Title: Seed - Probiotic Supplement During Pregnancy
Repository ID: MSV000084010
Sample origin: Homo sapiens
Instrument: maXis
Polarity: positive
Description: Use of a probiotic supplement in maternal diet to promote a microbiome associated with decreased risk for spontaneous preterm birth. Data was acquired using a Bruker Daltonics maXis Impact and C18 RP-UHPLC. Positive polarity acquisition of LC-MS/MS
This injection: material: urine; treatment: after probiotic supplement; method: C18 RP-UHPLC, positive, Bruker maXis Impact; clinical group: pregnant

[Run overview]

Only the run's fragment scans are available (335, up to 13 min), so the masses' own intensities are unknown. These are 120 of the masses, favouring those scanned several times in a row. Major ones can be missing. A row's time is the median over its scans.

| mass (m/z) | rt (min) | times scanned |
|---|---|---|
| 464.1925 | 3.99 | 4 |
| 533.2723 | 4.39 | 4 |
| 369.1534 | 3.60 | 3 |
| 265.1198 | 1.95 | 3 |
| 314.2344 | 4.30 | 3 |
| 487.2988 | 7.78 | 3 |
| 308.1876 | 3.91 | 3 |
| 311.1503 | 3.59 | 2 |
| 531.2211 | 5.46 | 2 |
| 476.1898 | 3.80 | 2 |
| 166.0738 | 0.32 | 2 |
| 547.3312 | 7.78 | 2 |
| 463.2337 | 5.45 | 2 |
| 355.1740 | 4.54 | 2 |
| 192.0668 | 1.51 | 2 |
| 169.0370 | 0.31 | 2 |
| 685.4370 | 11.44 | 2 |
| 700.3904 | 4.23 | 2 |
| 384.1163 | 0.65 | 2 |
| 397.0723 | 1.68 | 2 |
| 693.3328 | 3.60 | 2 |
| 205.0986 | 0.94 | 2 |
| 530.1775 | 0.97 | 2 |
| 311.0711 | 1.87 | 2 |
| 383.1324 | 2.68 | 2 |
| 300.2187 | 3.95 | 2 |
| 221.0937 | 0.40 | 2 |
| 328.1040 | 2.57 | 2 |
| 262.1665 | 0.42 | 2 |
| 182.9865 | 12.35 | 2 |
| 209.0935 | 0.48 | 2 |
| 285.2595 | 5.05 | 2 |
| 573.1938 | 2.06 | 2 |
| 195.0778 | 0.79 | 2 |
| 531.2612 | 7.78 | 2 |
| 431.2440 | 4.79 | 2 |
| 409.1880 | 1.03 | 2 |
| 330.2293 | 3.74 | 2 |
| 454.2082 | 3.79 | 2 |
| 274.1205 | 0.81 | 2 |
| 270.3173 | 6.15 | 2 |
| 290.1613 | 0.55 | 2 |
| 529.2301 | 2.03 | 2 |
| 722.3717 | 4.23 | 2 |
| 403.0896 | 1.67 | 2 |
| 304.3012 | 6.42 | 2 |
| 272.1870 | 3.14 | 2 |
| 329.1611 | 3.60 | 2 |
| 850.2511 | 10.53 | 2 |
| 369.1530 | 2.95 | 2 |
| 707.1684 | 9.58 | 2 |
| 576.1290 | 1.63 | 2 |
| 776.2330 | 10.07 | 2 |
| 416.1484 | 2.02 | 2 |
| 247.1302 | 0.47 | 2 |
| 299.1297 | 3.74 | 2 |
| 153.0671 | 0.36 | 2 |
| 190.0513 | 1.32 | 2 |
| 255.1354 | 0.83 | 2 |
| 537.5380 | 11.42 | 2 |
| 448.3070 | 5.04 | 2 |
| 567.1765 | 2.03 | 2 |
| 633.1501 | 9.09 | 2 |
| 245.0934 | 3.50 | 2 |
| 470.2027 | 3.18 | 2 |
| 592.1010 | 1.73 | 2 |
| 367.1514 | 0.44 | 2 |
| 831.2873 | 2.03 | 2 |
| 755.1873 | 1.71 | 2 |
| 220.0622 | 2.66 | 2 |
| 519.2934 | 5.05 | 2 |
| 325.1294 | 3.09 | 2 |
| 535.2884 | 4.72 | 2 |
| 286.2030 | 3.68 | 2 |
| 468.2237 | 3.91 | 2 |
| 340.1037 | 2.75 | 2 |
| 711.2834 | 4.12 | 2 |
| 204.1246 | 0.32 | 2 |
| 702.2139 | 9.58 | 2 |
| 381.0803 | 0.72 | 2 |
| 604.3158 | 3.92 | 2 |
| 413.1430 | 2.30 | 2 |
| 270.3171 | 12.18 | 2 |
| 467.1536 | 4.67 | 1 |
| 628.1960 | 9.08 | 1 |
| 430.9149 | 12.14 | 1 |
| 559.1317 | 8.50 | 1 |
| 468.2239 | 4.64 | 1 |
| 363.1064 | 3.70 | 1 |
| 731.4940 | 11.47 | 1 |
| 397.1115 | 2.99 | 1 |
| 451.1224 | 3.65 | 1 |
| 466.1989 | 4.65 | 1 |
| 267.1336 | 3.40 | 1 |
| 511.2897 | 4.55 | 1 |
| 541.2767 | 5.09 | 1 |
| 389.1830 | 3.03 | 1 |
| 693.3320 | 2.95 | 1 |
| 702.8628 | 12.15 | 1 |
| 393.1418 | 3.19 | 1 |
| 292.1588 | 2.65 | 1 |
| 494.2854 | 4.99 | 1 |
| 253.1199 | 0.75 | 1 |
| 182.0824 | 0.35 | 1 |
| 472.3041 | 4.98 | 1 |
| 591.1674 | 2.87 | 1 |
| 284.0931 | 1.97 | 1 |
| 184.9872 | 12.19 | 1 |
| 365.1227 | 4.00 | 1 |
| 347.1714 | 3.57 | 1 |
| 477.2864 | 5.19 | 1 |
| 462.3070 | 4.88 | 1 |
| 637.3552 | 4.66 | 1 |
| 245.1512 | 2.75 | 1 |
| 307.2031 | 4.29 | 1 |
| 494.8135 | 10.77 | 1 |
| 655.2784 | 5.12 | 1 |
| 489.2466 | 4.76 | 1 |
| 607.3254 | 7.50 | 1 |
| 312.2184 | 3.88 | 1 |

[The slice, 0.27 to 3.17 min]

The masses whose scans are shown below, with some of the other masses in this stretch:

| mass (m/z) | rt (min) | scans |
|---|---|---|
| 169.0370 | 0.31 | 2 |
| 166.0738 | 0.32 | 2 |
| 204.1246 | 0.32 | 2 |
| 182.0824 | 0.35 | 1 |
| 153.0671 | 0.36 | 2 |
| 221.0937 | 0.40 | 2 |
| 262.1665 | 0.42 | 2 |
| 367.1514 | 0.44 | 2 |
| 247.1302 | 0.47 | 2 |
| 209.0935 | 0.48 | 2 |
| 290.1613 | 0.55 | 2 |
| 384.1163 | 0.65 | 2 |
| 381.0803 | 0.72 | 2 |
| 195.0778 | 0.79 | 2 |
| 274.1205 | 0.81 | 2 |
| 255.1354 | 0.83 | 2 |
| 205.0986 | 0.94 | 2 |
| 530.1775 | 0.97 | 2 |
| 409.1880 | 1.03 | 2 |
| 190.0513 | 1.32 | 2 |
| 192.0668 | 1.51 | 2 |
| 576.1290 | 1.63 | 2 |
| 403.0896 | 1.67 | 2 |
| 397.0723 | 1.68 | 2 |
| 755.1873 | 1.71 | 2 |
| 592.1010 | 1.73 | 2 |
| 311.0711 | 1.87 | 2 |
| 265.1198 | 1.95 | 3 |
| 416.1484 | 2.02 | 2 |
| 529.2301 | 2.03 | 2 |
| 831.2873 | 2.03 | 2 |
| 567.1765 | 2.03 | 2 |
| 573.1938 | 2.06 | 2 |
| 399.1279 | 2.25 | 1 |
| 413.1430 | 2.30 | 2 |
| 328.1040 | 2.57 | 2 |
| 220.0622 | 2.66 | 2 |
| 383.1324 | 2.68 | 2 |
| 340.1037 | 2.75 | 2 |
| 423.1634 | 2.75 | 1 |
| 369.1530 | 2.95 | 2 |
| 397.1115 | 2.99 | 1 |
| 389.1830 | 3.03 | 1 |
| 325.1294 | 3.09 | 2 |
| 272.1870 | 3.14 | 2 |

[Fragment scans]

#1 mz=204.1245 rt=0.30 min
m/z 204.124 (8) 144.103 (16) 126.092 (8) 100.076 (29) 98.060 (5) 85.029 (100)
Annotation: Level 3: C9H18NO4 | [M]+ | Acetylcarnitine or isomer | C(C(CC(=O)O)OC(C)=O)[N+](C)(C)C. Class: Lipids and lipid-like molecules > Fatty Acyls.
Peak formulas, by exact mass: 204.124 precursor; 144.103 C7H14NO2+ loss of C2H4O2; 85.029 C4H5O2+ loss of C5H13NO2

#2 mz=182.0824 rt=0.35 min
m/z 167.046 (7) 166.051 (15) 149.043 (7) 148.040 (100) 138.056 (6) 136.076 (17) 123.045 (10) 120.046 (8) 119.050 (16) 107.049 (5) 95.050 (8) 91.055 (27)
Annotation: Ion C9H12NO3+, likely [M+H]+ of C9H11NO3; structure open. (p = 0.95).
Peak formulas, by exact mass: 166.051 C8H8NO3+ loss of CH4; 148.040 C8H6NO2+; 138.056 C7H8NO2+ loss of C2H4O; 136.076 C8H10NO+ loss of CH2O2; 123.045 C7H7O2+ loss of C2H5NO; 120.046 C7H6NO+ loss of C2H6O2; 119.050 C8H7O+ loss of CH5NO2; 107.049 C7H7O+ loss of C2H5NO2; 95.050 C6H7O+ loss of C3H5NO2; 91.055 C7H7+ loss of C2H5NO3

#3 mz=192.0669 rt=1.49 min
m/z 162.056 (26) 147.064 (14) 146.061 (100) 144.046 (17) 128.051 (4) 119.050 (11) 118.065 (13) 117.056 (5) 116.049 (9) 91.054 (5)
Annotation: Ion C10H10NO3+, likely [M+H]+ of C10H9NO3; structure open. (p = 0.99). Likely class: Indoles and derivatives.
Peak formulas, by exact mass: 162.056 C9H8NO2+ loss of CH2O; 146.061 C9H8NO+ loss of CH2O2; 144.046 C9H6NO+ loss of CH4O2; 128.051 C9H6N+ loss of CH2O2 + H2O; 119.050 C8H7O+ loss of C2H3NO2; 118.065 C8H8N+ loss of C2H2O3; 116.049 C8H6N+ loss of C2H4O3; 91.054 C7H7+ loss of C3H3NO3

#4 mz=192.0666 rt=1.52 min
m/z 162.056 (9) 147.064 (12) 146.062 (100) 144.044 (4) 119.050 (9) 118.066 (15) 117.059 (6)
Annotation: Putatively 5-hydroxyindole-3-acetic acid (C10H9NO3, [M+H]+): O=C(O)Cc1c[nH]c2ccc(O)cc12. Class: Organoheterocyclic compounds / Indoles and derivatives.
Peak formulas, by exact mass: 146.062 C9H8NO+ loss of CH2O2; 119.050 C8H7O+ loss of C2H3NO2; 118.066 C8H8N+ loss of C2H2O3

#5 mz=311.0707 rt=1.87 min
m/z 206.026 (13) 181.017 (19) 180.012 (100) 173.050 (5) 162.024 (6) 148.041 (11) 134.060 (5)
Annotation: Ion C13H15N2O5S+, likely [M+H]+ of C13H14N2O5S; structure open. (p = 0.98). Likely class: Carboxylic acids and derivatives.
Peak formulas, by exact mass: 180.012 C8H6NO2S+ loss of C5H9NO3; 162.024 C5H8NO3S+ loss of C8H7NO2; 148.041 C8H6NO2+ loss of C5H9NO3S

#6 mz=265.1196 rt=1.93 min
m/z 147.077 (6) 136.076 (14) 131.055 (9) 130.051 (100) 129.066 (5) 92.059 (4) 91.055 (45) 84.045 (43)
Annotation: [M+H]+, C13H16N2O4, NC(=O)CCC(NC(=O)Cc1ccccc1)C(=O)O, Phenylacetylglutamine [level 2]. Class: Organic acids and derivatives > Carboxylic acids and derivatives.
Peak formulas, by exact mass: 147.077 C5H11N2O3+ (*NC(CCC(N)=O)C(=O)O); 136.076 C8H10NO+ (*NC(=O)Cc1ccccc1); 130.051 C5H8NO3+ (*C(CCC(N)=O)C(=O)O); 129.066 C5H9N2O2+ loss of C8H8O2; 91.055 C7H7+ benzyl/tropylium; 84.045 C4H6NO+ loss of C9H11NO3

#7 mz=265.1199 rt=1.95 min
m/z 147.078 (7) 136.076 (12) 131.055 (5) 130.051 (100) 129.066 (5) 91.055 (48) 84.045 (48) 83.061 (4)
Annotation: [M+H]+, C13H16N2O4, NC(=O)CCC(NC(=O)Cc1ccccc1)C(=O)O, Phenylacetylglutamine [level 2]. Belongs to Organic acids and derivatives / Carboxylic acids and derivatives.
Peak formulas, by exact mass: 147.078 C5H11N2O3+ (*NC(CCC(N)=O)C(=O)O); 136.076 C8H10NO+ (*NC(=O)Cc1ccccc1); 130.051 C5H8NO3+ (*C(CCC(N)=O)C(=O)O); 129.066 C5H9N2O2+ loss of C8H8O2; 91.055 C7H7+ benzyl/tropylium; 84.045 C4H6NO+ loss of C9H11NO3; 83.061 C4H7N2+ loss of C9H10O4

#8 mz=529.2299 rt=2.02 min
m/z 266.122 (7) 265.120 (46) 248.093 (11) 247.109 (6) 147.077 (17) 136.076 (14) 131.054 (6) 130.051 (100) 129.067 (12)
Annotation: Composition C26H33N4O8+; not identified further. (p = 1.00). Likely class: Carboxylic acids and derivatives.
Peak formulas, by exact mass: 265.120 C13H17N2O4+; 248.093 C13H14NO4+; 247.109 C13H15N2O3+; 147.077 C5H11N2O3+; 136.076 C8H10NO+; 130.051 C5H8NO3+; 129.067 C5H9N2O2+

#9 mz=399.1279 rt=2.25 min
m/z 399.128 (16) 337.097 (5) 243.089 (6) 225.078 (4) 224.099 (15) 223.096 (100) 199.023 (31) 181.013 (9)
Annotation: Ion C16H24NaO10+, likely [M+Na]+ of C16H24O10; structure open. (p = 0.94).
Peak formulas, by exact mass: 399.128 precursor; 225.078 C11H13O5+ loss of C5H11NaO5; 223.096 C10H16NaO4+ loss of C6H8O6; 199.023 C6H8NaO6+; 181.013 C8H5O5+

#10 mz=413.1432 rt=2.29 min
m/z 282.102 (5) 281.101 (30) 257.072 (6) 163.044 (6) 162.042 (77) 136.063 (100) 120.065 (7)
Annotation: [M+H]+ of N6-Threonylcarbamoyladenosine (C15H20N6O8); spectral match. CC(O)C(NC(=O)Nc1ncnc2c1ncn2C1OC(CO)C(O)C1O)C(=O)O. Belongs to Purine nucleosides.
Peak formulas, by exact mass: 281.101 C10H13N6O4+ (*n1cnc2c(NC(=O)NC(C(=O)O)C(C)O)ncnc21); 162.042 C6H4N5O+; 136.063 C5H6N5+ protonated adenine

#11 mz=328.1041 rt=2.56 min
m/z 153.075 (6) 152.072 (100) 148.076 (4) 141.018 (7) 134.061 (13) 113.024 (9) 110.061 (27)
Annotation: [M+H]+, C14H17NO8, CC(=O)Nc1ccc(OC2OC(C(=O)O)C(O)C(O)C2O)cc1, Acetaminophen glucuronide [level 2] No standard was run, so an isomer is possible. (Organooxygen compounds).
Peak formulas, by exact mass: 152.072 C8H10NO2+ loss of C6H8O6; 141.018 C6H5O4+ loss of C8H13NO4; 113.024 C5H5O3+; 110.061 C6H8NO+

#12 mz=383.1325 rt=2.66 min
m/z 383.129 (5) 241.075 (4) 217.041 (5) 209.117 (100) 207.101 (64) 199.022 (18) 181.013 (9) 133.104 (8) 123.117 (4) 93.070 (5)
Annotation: Ion C16H24NaO9+, likely [M+Na]+ of C16H24O9; structure open. (p = 0.95).
Peak formulas, by exact mass: 209.117 C10H18NaO3+ loss of C6H6O6; 207.101 C10H16NaO3+ loss of C6H8O6; 199.022 C6H8NaO6+ loss of C10H16O3; 181.013 C6H6NaO5+; 123.117 C9H15+; 93.070 C7H9+

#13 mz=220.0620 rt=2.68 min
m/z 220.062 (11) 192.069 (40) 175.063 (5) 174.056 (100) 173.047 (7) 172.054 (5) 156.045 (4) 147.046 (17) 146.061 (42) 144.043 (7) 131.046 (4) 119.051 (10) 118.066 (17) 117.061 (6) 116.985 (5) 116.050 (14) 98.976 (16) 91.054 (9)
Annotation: Ion C11H10NO4+, likely [M+H]+ of C11H9NO4; structure open. (p = 0.98).
Peak formulas, by exact mass: 220.062 precursor; 174.056 C10H8NO2+ loss of CH2O2; 156.045 C10H6NO+ loss of CH2O2 + H2O; 146.061 C9H8NO+ loss of C2H2O3; 118.066 C8H8N+ loss of C3H2O4; 116.050 C8H6N+ loss of C3H4O4; 91.054 C7H7+ loss of C4H3NO4
Chance of each structure for C11H9NO4 [M+H]+: 0.40 4-hydroxy-8-methoxyquinoline-2-carboxylic acid, COc1cccc2c(O)cc(C(=O)O)nc12; 0.04 2-(8-hydroxy-4-oxo-1H-quinolin-2-yl)acetic acid, O=C(O)Cc1cc(=O)c2cccc(O)c2[nH]1; 0.56 none of these

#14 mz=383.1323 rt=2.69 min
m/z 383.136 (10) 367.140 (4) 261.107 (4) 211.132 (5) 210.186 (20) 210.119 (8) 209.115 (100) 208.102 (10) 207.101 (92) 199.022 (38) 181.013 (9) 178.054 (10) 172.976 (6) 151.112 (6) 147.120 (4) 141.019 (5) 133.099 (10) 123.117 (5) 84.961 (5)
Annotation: Ion C16H24NaO9+, likely [M+Na]+ of C16H24O9; structure open. (p = 0.95).
Peak formulas, by exact mass: 383.136 precursor; 211.132 C10H20NaO3+ loss of C6H4O6; 209.115 C10H18NaO3+ loss of C6H6O6; 207.101 C10H16NaO3+ loss of C6H8O6; 199.022 C6H8NaO6+ loss of C10H16O3; 181.013 C6H6NaO5+; 141.019 C6H5O4+; 123.117 C9H15+

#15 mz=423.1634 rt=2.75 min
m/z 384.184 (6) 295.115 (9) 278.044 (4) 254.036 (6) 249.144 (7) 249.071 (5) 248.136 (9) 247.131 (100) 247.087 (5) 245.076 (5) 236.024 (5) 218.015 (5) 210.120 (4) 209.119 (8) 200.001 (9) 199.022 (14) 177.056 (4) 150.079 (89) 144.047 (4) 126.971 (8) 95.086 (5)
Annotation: Tentative composition C19H28NaO9+. This ion alone may not settle the call. (p = 0.58).
Peak formulas, by exact mass: 295.115 C13H20NaO6+ loss of C6H8O3; 247.131 C13H20NaO3+ loss of C6H8O6; 209.119 C12H17O3+; 199.022 C6H8NaO6+; 177.056 C10H9O3+; 95.086 C7H11+

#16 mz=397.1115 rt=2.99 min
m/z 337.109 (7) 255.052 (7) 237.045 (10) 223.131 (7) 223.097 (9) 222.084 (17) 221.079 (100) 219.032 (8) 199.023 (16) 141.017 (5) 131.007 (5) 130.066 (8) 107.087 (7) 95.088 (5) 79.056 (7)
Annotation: Tentative composition C16H22NaO10+. This scan alone may not settle the call. (p = 0.77).
Peak formulas, by exact mass: 255.052 C11H11O7+ loss of C5H11NaO3; 223.097 C12H15O4+ loss of C4H7NaO6; 221.079 C10H14NaO4+ loss of C6H8O6; 199.023 C6H8NaO6+ loss of C10H14O4; 141.017 C4H6NaO4+; 107.087 C8H11+

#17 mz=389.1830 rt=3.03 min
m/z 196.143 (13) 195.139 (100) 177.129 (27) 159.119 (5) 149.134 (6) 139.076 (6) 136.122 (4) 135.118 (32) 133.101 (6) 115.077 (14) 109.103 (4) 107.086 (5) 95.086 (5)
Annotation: Ion C18H29O9+, likely [M+H]+ of C18H28O9; structure open. (p = 0.92).
Peak formulas, by exact mass: 195.139 C12H19O2+ loss of C6H10O7; 177.129 C12H17O+; 139.076 C8H11O2+; 135.118 C10H15+; 133.101 C10H13+; 107.086 C8H11+; 95.086 C7H11+

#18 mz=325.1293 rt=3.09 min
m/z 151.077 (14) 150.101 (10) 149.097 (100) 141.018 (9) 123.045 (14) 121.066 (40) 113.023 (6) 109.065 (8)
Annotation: Composition C16H21O7+; not identified further. (p = 0.99). Likely class: Organooxygen compounds.
Peak formulas, by exact mass: 151.077 C9H11O2+ loss of C7H10O5; 149.097 C10H13O+ loss of C6H8O6; 123.045 C7H7O2+; 121.066 C8H9O+; 109.065 C7H9O+

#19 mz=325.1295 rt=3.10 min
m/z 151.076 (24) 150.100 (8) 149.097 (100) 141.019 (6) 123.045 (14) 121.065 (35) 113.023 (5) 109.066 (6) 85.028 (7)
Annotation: Composition C16H21O7+; not identified further. (p = 0.99). Likely class: Organooxygen compounds.
Peak formulas, by exact mass: 151.076 C9H11O2+ loss of C7H10O5; 149.097 C10H13O+ loss of C6H8O6; 141.019 C6H5O4+ loss of C10H16O3; 123.045 C7H7O2+; 121.065 C8H9O+; 113.023 C5H5O3+; 109.066 C7H9O+; 85.028 C4H5O2+

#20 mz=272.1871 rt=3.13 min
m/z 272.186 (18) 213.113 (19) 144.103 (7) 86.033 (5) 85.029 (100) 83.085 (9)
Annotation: Level 3: CAR 7:1 | C14H25NO4 | [M+H]+.
Peak formulas, by exact mass: 272.186 precursor; 213.113 C11H17O4+ loss of C3H9N; 144.103 C7H14NO2+ loss of C7H12O2; 85.029 C4H5O2+ loss of C10H21NO2; 83.085 C6H11+ loss of C8H15NO4

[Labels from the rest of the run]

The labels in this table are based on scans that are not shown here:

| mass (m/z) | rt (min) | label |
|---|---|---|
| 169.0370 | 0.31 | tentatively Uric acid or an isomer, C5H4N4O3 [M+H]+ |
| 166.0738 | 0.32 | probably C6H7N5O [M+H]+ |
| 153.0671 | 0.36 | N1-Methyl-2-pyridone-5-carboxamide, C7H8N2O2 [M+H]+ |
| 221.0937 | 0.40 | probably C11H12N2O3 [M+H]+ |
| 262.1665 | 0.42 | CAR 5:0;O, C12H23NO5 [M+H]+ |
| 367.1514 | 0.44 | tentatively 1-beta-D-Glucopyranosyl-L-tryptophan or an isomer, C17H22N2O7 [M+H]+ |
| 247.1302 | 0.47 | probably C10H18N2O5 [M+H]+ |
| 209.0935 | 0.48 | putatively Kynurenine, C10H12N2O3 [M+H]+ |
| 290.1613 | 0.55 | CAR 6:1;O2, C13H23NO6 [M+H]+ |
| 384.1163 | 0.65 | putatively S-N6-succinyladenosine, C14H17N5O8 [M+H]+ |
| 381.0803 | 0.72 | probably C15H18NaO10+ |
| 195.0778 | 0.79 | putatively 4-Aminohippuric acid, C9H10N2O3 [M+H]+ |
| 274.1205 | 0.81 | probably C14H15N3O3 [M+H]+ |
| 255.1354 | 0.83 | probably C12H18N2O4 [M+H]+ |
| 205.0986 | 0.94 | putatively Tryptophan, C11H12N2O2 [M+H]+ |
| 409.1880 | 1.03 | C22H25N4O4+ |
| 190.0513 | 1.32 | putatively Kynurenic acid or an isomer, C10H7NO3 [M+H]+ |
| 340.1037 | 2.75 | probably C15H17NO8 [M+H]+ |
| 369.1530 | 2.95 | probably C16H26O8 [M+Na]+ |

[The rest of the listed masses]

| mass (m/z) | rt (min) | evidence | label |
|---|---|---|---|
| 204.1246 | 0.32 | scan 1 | tentatively Acetylcarnitine or an isomer, C9H18NO4 [M]+ |
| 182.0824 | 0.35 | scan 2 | probably C9H11NO3 [M+H]+ |
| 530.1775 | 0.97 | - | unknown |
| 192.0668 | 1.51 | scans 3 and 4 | putatively 5-hydroxyindole-3-acetic acid, C10H9NO3 [M+H]+ |
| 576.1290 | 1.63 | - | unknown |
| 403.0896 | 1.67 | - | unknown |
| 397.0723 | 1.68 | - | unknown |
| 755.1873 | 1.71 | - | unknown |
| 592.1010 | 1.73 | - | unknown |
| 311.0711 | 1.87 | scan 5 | probably C13H14N2O5S [M+H]+ |
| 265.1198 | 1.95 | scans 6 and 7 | putatively Phenylacetylglutamine, C13H16N2O4 [M+H]+ |
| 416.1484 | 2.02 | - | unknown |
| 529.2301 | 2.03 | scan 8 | C26H33N4O8+ |
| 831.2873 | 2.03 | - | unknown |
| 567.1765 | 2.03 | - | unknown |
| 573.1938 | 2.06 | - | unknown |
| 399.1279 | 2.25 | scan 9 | probably C16H24O10 [M+Na]+ |
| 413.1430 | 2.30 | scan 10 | putatively N6-Threonylcarbamoyladenosine, C15H20N6O8 [M+H]+ |
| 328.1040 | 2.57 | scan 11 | putatively Acetaminophen glucuronide or an isomer, C14H17NO8 [M+H]+ |
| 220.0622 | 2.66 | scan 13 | probably C11H9NO4 [M+H]+ |
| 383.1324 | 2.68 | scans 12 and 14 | probably C16H24O9 [M+Na]+ |
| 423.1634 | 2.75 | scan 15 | tentatively C19H28NaO9+ |
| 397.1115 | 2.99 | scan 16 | tentatively C16H22NaO10+ |
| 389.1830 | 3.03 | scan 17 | probably C18H28O9 [M+H]+ |
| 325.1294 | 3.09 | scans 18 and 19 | C16H21O7+ |
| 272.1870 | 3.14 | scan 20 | CAR 7:1, C14H25NO4 [M+H]+ |